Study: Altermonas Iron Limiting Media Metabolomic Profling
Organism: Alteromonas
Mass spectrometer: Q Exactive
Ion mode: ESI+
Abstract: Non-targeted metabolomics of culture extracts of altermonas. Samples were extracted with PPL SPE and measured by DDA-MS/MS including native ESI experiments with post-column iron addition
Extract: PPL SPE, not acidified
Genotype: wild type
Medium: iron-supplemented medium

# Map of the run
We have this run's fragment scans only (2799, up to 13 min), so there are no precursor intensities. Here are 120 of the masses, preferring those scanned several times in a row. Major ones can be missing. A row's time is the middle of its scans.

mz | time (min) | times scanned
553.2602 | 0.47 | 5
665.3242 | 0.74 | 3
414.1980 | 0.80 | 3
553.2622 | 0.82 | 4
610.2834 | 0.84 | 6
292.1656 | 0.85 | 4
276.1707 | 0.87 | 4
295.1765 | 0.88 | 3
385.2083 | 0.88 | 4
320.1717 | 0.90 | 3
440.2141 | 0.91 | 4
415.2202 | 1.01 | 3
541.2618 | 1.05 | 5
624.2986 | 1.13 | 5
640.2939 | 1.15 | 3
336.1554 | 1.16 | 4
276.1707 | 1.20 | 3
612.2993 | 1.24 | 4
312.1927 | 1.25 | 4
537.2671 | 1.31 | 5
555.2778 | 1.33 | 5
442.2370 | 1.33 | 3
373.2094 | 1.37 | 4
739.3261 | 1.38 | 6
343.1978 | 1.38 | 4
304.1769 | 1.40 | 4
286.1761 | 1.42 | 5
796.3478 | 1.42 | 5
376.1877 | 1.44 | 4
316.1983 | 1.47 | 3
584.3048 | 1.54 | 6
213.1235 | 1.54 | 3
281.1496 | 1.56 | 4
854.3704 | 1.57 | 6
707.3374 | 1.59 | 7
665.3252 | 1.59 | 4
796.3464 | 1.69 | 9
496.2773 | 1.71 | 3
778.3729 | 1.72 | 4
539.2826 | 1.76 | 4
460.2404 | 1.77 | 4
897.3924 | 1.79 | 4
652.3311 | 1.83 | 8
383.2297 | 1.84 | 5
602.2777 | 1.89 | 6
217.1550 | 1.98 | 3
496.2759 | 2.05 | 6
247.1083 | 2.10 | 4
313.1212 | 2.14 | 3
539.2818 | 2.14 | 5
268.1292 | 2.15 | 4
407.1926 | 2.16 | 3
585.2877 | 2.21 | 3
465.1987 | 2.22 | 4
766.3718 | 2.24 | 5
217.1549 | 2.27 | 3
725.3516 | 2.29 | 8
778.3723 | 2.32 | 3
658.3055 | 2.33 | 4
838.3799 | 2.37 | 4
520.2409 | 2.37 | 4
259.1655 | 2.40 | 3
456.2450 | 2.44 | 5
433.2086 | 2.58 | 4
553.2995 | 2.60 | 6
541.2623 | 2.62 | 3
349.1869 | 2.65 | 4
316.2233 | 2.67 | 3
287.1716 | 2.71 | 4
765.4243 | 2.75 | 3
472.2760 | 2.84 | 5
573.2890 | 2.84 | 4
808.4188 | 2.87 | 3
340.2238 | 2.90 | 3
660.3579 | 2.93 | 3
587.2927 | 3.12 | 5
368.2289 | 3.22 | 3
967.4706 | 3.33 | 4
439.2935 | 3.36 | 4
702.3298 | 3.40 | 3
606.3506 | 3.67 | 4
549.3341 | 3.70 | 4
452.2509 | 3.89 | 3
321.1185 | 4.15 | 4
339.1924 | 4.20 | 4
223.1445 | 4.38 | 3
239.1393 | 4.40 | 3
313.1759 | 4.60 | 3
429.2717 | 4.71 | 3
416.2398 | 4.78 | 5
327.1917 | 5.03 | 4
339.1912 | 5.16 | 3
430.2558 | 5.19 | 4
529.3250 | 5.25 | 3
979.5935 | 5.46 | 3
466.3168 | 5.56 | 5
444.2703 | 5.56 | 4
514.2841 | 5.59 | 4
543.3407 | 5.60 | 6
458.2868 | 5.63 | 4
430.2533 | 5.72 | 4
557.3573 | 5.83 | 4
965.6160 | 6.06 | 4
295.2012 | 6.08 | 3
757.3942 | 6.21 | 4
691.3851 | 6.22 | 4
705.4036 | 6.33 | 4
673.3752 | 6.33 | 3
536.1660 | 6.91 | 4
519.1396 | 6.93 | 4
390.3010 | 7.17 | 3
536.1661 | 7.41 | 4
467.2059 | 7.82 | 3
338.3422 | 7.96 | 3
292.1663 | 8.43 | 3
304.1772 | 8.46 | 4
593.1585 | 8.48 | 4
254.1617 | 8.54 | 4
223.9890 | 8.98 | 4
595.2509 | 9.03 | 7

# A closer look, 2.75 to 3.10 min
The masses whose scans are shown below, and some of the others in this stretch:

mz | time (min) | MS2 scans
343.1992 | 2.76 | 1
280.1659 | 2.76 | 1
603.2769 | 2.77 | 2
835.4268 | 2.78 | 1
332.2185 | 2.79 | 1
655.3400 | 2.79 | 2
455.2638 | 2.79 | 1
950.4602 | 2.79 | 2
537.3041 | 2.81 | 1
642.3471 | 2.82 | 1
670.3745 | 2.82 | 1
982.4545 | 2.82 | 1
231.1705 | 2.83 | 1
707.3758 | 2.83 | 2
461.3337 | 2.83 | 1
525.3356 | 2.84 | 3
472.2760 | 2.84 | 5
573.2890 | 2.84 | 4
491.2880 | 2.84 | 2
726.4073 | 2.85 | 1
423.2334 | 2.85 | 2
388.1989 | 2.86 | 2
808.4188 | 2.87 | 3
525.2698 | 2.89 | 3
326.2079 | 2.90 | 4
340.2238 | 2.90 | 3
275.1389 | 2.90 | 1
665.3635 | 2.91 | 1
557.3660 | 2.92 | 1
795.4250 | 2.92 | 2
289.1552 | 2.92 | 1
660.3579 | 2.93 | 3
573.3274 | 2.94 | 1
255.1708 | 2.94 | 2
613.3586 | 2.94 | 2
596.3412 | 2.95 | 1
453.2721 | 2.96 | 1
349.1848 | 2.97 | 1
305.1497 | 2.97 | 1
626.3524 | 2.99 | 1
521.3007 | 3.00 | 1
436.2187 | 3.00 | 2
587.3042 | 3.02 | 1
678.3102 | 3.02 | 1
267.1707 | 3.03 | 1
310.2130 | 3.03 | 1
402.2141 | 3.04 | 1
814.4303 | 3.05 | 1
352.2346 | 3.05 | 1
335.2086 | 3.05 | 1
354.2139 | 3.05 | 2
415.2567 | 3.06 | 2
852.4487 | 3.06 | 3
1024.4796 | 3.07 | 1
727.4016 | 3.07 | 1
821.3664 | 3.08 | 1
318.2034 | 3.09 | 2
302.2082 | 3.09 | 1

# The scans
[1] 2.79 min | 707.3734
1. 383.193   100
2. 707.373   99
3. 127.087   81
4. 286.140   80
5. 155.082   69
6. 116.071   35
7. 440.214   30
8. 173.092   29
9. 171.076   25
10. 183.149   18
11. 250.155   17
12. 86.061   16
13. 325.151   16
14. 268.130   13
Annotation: Ion formula probably C32H51N8O10+.
Annotated peaks:
707.373 C32H51N8O10+ precursor
440.214 C19H30N5O7+
250.155 C13H20N3O2+
183.149 C10H19N2O+
173.092 C7H13N2O3+
171.076 C7H11N2O3+
155.082 C7H11N2O2+
127.087 C6H11N2O+
116.071 C5H10NO2+
86.061 C4H8NO+

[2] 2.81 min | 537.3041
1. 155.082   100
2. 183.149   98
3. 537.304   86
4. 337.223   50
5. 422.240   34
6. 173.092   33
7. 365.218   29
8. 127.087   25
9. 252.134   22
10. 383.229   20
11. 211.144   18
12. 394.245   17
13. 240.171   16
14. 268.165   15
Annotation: Tentatively CCC(C)C(NC(=O)C1CCCN1C(=O)CNC(=O)C1CCCN1)C(=O)NCC(=O)N1CCCC1C(=O)O or a related isomer (C25H40N6O7, [M+H]+). Likely class: Polypeptides.
Structure candidates for C25H40N6O7 [M+H]+, most likely first:
CCC(C)C(NC(=O)C1CCCN1C(=O)CNC(=O)C1CCCN1)C(=O)NCC(=O)N1CCCC1C(=O)O: 0.29
CC(C)CC(NC(=O)C1CCCN1C(=O)CNC(=O)C1CCCN1)C(=O)NCC(=O)N1CCCC1C(=O)O (in silico): 0.07
other: 0.64
Annotated peaks:
537.304 C25H41N6O7+ precursor
422.240 C20H32N5O5+
394.245 C19H32N5O4+
383.229 C18H31N4O5+
365.218 C18H29N4O4+
268.165 C13H22N3O3+
252.134 C12H18N3O3+
240.171 C12H22N3O2+
211.144 C11H19N2O2+
183.149 C10H19N2O+
173.092 C7H13N2O3+
155.082 C7H11N2O2+
127.087 C6H11N2O+

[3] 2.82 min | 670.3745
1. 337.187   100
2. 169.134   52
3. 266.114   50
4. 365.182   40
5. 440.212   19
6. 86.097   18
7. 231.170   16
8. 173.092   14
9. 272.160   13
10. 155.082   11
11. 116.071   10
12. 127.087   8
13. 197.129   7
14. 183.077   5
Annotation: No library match. No confident formula. By mass alone: 173.092 C7H13N2O3+, 116.071 C5H10NO2+, 86.097 C5H12N+.

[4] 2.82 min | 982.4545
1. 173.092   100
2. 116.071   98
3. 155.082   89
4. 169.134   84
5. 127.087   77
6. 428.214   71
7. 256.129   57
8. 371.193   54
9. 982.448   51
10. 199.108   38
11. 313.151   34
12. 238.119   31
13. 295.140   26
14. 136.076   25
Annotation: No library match. No confident formula. By mass alone: 173.092 C7H13N2O3+, 127.087 C6H11N2O+, 116.071 C5H10NO2+.

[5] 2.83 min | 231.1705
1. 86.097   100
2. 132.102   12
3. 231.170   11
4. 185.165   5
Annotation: Tentatively H-Ile-Val-OH, CCC(C)C(N)C(=O)NC(C(=O)O)C(C)C or a related isomer (C11H22N2O3, [M+H]+). Likely class: Carboxylic acids and derivatives.
Structure candidates for C11H22N2O3 [M+H]+, most likely first:
H-Ile-Val-OH, CCC(C)C(N)C(=O)NC(C(=O)O)C(C)C: 0.26
Leucylvaline, CC(C)CC(N)C(=O)NC(C(=O)O)C(C)C: 0.06
other: 0.68
Annotated peaks:
231.170 C11H23N2O3+ precursor
185.165 C10H21N2O+
132.102 C6H14NO2+
86.097 C5H12N+

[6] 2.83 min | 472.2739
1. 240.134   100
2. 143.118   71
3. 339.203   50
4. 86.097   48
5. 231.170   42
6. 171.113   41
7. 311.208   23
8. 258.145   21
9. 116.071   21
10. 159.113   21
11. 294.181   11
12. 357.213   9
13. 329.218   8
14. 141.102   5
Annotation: C21H38N5O7+; most likely C21H37N5O7 as [M+H]+. No structure assigned.
Annotated peaks:
357.213 C16H29N4O5+
339.203 C16H27N4O4+
329.218 C15H29N4O4+
294.181 C15H24N3O3+
258.145 C11H20N3O4+
240.134 C11H18N3O3+
231.170 C11H23N2O3+
171.113 C8H15N2O2+
159.113 C7H15N2O2+
143.118 C7H15N2O+
141.102 C7H13N2O+
116.071 C5H10NO2+
86.097 C5H12N+

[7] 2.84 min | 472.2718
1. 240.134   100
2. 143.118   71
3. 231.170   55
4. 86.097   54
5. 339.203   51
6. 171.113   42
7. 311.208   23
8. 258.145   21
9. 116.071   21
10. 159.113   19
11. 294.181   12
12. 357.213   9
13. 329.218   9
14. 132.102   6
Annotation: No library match. No confident formula. By mass alone: 116.071 C5H10NO2+, 86.097 C5H12N+.

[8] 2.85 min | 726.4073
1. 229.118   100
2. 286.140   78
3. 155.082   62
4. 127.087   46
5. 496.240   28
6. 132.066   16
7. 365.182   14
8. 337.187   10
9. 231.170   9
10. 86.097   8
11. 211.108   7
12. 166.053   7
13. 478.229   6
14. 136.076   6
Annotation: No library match. No confident formula. By mass alone: 132.066 C5H10NO3+, 127.087 C6H11N2O+, 86.097 C5H12N+.

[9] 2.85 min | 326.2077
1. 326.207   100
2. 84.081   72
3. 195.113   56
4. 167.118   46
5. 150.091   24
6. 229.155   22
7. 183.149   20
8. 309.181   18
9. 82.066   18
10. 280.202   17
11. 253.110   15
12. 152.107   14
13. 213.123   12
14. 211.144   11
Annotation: C16H28N3O4+; most likely C16H27N3O4 as [M+H]+. No structure assigned.
Annotated peaks:
326.207 C16H28N3O4+ precursor
309.181 C16H25N2O4+
280.202 C15H26N3O2+
229.155 C11H21N2O3+
213.123 C10H17N2O3+
211.144 C11H19N2O2+
195.113 C10H15N2O2+
183.149 C10H19N2O+
167.118 C9H15N2O+
152.107 C9H14NO+
150.091 C9H12NO+
84.081 C5H10N+
82.066 C5H8N+

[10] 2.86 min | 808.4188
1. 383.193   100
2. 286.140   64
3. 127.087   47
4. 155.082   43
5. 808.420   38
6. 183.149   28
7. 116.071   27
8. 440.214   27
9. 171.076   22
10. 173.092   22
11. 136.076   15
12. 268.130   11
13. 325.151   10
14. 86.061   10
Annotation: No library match. No confident formula. By mass alone: 173.092 C7H13N2O3+, 171.076 C7H11N2O3+, 127.087 C6H11N2O+, 116.071 C5H10NO2+, 86.061 C4H8NO+.

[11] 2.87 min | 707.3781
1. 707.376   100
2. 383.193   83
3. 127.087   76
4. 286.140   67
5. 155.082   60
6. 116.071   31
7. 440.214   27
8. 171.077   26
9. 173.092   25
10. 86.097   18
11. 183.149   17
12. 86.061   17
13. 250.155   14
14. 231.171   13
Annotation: Ion formula probably C32H51N8O10+.
Annotated peaks:
707.376 C32H51N8O10+ precursor
440.214 C19H30N5O7+
250.155 C13H20N3O2+
231.171 C11H23N2O3+
183.149 C10H19N2O+
173.092 C7H13N2O3+
171.077 C7H11N2O3+
155.082 C7H11N2O2+
127.087 C6H11N2O+
116.071 C5H10NO2+
86.097 C5H12N+
86.061 C4H8NO+

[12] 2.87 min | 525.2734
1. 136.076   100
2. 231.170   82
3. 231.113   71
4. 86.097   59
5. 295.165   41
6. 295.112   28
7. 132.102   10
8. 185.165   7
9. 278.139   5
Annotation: Ion formula probably C28H37N4O6+. A better scan would help confirm this.
Annotated peaks:
295.165 C15H23N2O4+
278.139 C15H20NO4+
231.170 C11H23N2O3+
231.113 C13H15N2O2+
185.165 C10H21N2O+
136.076 C8H10NO+
132.102 C6H14NO2+
86.097 C5H12N+

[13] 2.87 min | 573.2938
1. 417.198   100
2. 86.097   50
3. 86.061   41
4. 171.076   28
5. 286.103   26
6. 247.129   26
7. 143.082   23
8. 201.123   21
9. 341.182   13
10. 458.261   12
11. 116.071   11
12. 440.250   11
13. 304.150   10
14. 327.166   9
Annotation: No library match. No confident formula. By mass alone: 171.076 C7H11N2O3+, 143.082 C6H11N2O2+, 116.071 C5H10NO2+, 86.097 C5H12N+, 86.061 C4H8NO+.

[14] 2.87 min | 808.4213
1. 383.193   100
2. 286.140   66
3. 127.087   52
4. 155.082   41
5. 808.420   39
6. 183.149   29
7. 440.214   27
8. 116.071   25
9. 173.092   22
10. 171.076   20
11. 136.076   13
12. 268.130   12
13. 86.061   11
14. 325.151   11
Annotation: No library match. No confident formula. By mass alone: 173.092 C7H13N2O3+, 171.076 C7H11N2O3+, 127.087 C6H11N2O+, 116.071 C5H10NO2+, 86.061 C4H8NO+.

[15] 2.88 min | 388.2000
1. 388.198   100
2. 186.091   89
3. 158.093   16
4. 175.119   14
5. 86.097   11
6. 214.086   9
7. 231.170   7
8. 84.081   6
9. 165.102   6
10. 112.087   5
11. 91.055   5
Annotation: Composition C19H26N5O4+; not identified further.
Annotated peaks:
388.198 C19H26N5O4+ precursor
214.086 C13H12NO2+
186.091 C12H12NO+
175.119 C6H15N4O2+
165.102 C9H13N2O+
158.093 C6H12N3O2+
112.087 C5H10N3+
91.055 C7H7+
86.097 C5H12N+
84.081 C5H10N+

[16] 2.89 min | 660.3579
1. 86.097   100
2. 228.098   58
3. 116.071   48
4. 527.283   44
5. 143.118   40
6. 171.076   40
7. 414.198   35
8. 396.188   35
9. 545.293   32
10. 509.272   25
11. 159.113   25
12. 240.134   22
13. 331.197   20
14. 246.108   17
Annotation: C28H50N7O11+; most likely C28H49N7O11 as [M+H]+. No structure assigned.
Annotated peaks:
331.197 C14H27N4O5+
246.108 C9H16N3O5+
240.134 C11H18N3O3+
228.098 C9H14N3O4+
171.076 C7H11N2O3+
159.113 C7H15N2O2+
143.118 C7H15N2O+
116.071 C5H10NO2+
86.097 C5H12N+

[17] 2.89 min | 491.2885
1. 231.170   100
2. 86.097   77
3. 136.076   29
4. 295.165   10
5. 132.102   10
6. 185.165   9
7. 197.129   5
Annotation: C25H39N4O6+; most likely C25H38N4O6 as [M+H]+. No structure assigned. A better scan would help confirm this.
Annotated peaks:
295.165 C15H23N2O4+
231.170 C11H23N2O3+
197.129 C10H17N2O2+
185.165 C10H21N2O+
136.076 C8H10NO+
132.102 C6H14NO2+
86.097 C5H12N+

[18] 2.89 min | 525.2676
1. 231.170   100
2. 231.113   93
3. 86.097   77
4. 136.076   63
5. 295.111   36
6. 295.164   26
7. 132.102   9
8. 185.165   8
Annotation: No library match. Tentative formulas, best first: C22H41N2O12+ 0.13. By mass alone: 86.097 C5H12N+.

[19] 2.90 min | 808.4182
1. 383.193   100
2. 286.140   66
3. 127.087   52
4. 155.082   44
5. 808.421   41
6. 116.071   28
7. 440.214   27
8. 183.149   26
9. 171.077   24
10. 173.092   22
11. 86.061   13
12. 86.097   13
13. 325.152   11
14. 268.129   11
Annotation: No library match. No confident formula. By mass alone: 173.092 C7H13N2O3+, 171.077 C7H11N2O3+, 127.087 C6H11N2O+, 116.071 C5H10NO2+, 86.097 C5H12N+, 86.061 C4H8NO+.

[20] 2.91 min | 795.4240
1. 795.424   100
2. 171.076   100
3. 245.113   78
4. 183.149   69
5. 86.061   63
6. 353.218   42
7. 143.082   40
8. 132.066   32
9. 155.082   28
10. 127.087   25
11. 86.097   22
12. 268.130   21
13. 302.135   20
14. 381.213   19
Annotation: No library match. No confident formula. By mass alone: 171.076 C7H11N2O3+, 143.082 C6H11N2O2+, 132.066 C5H10NO3+, 127.087 C6H11N2O+, 86.097 C5H12N+, 86.061 C4H8NO+.

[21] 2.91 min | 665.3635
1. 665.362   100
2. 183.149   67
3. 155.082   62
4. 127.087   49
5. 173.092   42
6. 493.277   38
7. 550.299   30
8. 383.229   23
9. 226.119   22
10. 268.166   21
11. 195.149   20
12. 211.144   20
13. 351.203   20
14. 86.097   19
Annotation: C30H49N8O9+; most likely C30H48N8O9 as [M+H]+. No structure assigned.
Annotated peaks:
665.362 C30H49N8O9+ precursor
268.166 C13H22N3O3+
226.119 C10H16N3O3+
211.144 C11H19N2O2+
195.149 C11H19N2O+
183.149 C10H19N2O+
173.092 C7H13N2O3+
155.082 C7H11N2O2+
127.087 C6H11N2O+
86.097 C5H12N+

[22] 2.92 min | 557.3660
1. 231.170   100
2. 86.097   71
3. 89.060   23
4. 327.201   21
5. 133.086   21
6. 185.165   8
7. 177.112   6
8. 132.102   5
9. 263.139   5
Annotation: Ion formula probably C26H49N6O7+.
Annotated peaks:
327.201 C15H27N4O4+
263.139 C14H19N2O3+
231.170 C11H23N2O3+
185.165 C10H21N2O+
132.102 C6H14NO2+
86.097 C5H12N+

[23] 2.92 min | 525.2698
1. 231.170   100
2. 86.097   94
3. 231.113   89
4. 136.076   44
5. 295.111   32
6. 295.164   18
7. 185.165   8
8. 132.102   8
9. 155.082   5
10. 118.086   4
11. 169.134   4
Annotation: Ion formula probably C28H37N4O6+. A better scan would help confirm this.
Annotated peaks:
295.164 C15H23N2O4+
231.170 C11H23N2O3+
231.113 C13H15N2O2+
185.165 C10H21N2O+
169.134 C9H17N2O+
155.082 C7H11N2O2+
136.076 C8H10NO+
132.102 C6H14NO2+
118.086 C5H12NO2+
86.097 C5H12N+

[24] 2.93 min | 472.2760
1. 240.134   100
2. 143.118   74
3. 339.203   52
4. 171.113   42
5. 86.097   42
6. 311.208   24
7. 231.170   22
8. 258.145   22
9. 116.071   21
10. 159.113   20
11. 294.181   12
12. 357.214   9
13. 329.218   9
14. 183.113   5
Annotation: C21H38N5O7+; most likely C21H37N5O7 as [M+H]+. No structure assigned.
Annotated peaks:
357.214 C16H29N4O5+
339.203 C16H27N4O4+
329.218 C15H29N4O4+
294.181 C15H24N3O3+
258.145 C11H20N3O4+
240.134 C11H18N3O3+
231.170 C11H23N2O3+
183.113 C9H15N2O2+
171.113 C8H15N2O2+
159.113 C7H15N2O2+
143.118 C7H15N2O+
116.071 C5H10NO2+
86.097 C5H12N+

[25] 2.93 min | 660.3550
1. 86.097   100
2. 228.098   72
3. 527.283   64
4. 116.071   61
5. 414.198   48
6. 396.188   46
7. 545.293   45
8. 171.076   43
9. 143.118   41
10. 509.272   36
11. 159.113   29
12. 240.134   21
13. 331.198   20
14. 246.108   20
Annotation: C28H50N7O11+; most likely C28H49N7O11 as [M+H]+. No structure assigned.
Annotated peaks:
331.198 C14H27N4O5+
246.108 C9H16N3O5+
240.134 C11H18N3O3+
228.098 C9H14N3O4+
171.076 C7H11N2O3+
159.113 C7H15N2O2+
143.118 C7H15N2O+
116.071 C5H10NO2+
86.097 C5H12N+

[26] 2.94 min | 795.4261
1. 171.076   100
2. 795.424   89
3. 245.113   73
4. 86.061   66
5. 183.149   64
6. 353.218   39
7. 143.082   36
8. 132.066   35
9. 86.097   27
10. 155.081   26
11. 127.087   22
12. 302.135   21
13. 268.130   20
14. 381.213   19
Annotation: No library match. No confident formula. By mass alone: 171.076 C7H11N2O3+, 143.082 C6H11N2O2+, 132.066 C5H10NO3+, 86.097 C5H12N+, 86.061 C4H8NO+.

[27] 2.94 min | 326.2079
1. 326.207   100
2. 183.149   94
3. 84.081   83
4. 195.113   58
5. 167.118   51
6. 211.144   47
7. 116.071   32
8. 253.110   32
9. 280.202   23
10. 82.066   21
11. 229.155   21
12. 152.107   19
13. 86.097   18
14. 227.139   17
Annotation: C16H28N3O4+; most likely C16H27N3O4 as [M+H]+. No structure assigned.
Annotated peaks:
326.207 C16H28N3O4+ precursor
280.202 C15H26N3O2+
229.155 C11H21N2O3+
227.139 C11H19N2O3+
211.144 C11H19N2O2+
195.113 C10H15N2O2+
183.149 C10H19N2O+
167.118 C9H15N2O+
152.107 C9H14NO+
116.071 C5H10NO2+
86.097 C5H12N+
84.081 C5H10N+
82.066 C5H8N+

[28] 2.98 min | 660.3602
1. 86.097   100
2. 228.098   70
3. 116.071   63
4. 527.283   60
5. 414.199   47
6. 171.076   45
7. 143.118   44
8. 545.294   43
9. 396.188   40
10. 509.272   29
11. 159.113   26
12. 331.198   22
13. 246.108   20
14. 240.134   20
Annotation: C28H50N7O11+; most likely C28H49N7O11 as [M+H]+. No structure assigned.
Annotated peaks:
331.198 C14H27N4O5+
246.108 C9H16N3O5+
240.134 C11H18N3O3+
228.098 C9H14N3O4+
171.076 C7H11N2O3+
159.113 C7H15N2O2+
143.118 C7H15N2O+
116.071 C5H10NO2+
86.097 C5H12N+

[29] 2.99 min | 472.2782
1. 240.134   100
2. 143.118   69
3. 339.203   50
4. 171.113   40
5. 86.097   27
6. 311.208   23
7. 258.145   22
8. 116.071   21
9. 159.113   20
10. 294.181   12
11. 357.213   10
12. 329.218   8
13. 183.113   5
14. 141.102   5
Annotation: C21H38N5O7+; most likely C21H37N5O7 as [M+H]+. No structure assigned.
Annotated peaks:
357.213 C16H29N4O5+
339.203 C16H27N4O4+
329.218 C15H29N4O4+
294.181 C15H24N3O3+
258.145 C11H20N3O4+
240.134 C11H18N3O3+
183.113 C9H15N2O2+
171.113 C8H15N2O2+
159.113 C7H15N2O2+
143.118 C7H15N2O+
141.102 C7H13N2O+
116.071 C5H10NO2+
86.097 C5H12N+

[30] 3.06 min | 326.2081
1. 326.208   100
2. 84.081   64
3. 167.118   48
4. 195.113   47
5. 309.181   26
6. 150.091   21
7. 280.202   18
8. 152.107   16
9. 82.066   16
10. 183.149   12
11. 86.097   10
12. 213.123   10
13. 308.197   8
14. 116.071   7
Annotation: C16H28N3O4+; most likely C16H27N3O4 as [M+H]+. No structure assigned.
Annotated peaks:
326.208 C16H28N3O4+ precursor
309.181 C16H25N2O4+
308.197 C16H26N3O3+
280.202 C15H26N3O2+
213.123 C10H17N2O3+
195.113 C10H15N2O2+
183.149 C10H19N2O+
167.118 C9H15N2O+
152.107 C9H14NO+
150.091 C9H12NO+
116.071 C5H10NO2+
86.097 C5H12N+
84.081 C5H10N+
82.066 C5H8N+

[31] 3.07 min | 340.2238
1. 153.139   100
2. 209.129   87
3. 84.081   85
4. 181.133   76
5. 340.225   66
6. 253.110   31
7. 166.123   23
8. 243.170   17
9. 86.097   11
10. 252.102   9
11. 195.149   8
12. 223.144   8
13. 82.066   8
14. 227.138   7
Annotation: C17H30N3O4+; most likely C17H29N3O4 as [M+H]+. No structure assigned.
Annotated peaks:
340.225 C17H30N3O4+ precursor
243.170 C12H23N2O3+
227.138 C11H19N2O3+
223.144 C12H19N2O2+
209.129 C11H17N2O2+
195.149 C11H19N2O+
181.133 C10H17N2O+
166.123 C10H16NO+
153.139 C9H17N2+
86.097 C5H12N+
84.081 C5H10N+
82.066 C5H8N+

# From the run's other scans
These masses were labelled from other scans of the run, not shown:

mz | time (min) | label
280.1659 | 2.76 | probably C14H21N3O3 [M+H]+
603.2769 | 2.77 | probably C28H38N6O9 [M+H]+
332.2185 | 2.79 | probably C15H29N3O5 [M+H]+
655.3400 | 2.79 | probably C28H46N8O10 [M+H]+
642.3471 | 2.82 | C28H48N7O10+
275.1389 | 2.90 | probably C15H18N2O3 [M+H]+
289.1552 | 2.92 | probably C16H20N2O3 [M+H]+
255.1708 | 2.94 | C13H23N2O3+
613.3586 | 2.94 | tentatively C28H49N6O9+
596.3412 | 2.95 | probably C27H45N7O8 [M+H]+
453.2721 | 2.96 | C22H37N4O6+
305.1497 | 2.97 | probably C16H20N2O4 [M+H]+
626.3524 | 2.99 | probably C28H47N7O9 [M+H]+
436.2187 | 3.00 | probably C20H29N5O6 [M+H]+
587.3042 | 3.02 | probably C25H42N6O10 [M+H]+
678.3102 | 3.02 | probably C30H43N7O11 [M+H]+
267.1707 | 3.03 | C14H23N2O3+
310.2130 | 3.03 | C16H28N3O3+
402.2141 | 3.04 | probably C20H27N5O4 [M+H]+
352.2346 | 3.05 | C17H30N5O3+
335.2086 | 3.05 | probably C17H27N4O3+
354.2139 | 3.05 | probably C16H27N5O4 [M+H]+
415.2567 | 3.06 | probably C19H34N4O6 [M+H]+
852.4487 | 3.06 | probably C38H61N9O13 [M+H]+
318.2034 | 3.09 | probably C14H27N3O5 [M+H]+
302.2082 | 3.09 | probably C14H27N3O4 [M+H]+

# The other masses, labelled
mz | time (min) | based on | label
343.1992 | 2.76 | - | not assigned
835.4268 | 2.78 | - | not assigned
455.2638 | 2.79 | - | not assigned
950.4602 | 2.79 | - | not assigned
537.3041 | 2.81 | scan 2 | tentatively CCC(C)C(NC(=O)C1CCCN1C(=O)CNC(=O)C1CCCN1)C(=O)NCC(=O)N1CCCC1C(=O)O or an isomer, C25H40N6O7 [M+H]+
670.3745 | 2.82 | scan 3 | not assigned
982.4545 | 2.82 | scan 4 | not assigned
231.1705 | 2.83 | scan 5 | tentatively H-Ile-Val-OH or an isomer, C11H22N2O3 [M+H]+
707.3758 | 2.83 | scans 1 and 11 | tentatively C32H51N8O10+
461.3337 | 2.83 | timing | probably [2M+H]+ of the molecule that gives 231.1705 (tentatively H-Ile-Val-OH or an isomer)
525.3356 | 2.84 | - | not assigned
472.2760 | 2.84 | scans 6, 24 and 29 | probably C21H37N5O7 [M+H]+
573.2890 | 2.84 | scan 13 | not assigned
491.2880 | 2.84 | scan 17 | probably C25H38N4O6 [M+H]+
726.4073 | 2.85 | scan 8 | not assigned
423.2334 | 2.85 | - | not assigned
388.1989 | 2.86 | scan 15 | C19H26N5O4+
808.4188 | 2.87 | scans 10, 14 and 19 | not assigned
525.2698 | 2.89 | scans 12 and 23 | tentatively C28H37N4O6+
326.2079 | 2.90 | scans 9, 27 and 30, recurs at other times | probably C16H27N3O4 [M+H]+ (perhaps background, or a peak's tail)
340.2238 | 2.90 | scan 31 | probably C17H29N3O4 [M+H]+
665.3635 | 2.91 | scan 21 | probably C30H48N8O9 [M+H]+
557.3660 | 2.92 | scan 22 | tentatively C26H49N6O7+
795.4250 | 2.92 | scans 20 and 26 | not assigned
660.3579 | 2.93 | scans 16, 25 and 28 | probably C28H49N7O11 [M+H]+
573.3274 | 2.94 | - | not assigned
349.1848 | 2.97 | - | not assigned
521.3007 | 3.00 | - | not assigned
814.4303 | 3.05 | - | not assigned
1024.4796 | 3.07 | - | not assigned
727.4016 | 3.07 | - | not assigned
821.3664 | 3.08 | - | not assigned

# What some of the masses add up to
- At 2.83 min, 2 masses probably come from one molecule, tentatively H-Ile-Val-OH or an isomer (C11H22N2O3): 231.1705 [M+H]+ and 461.3337 [2M+H]+.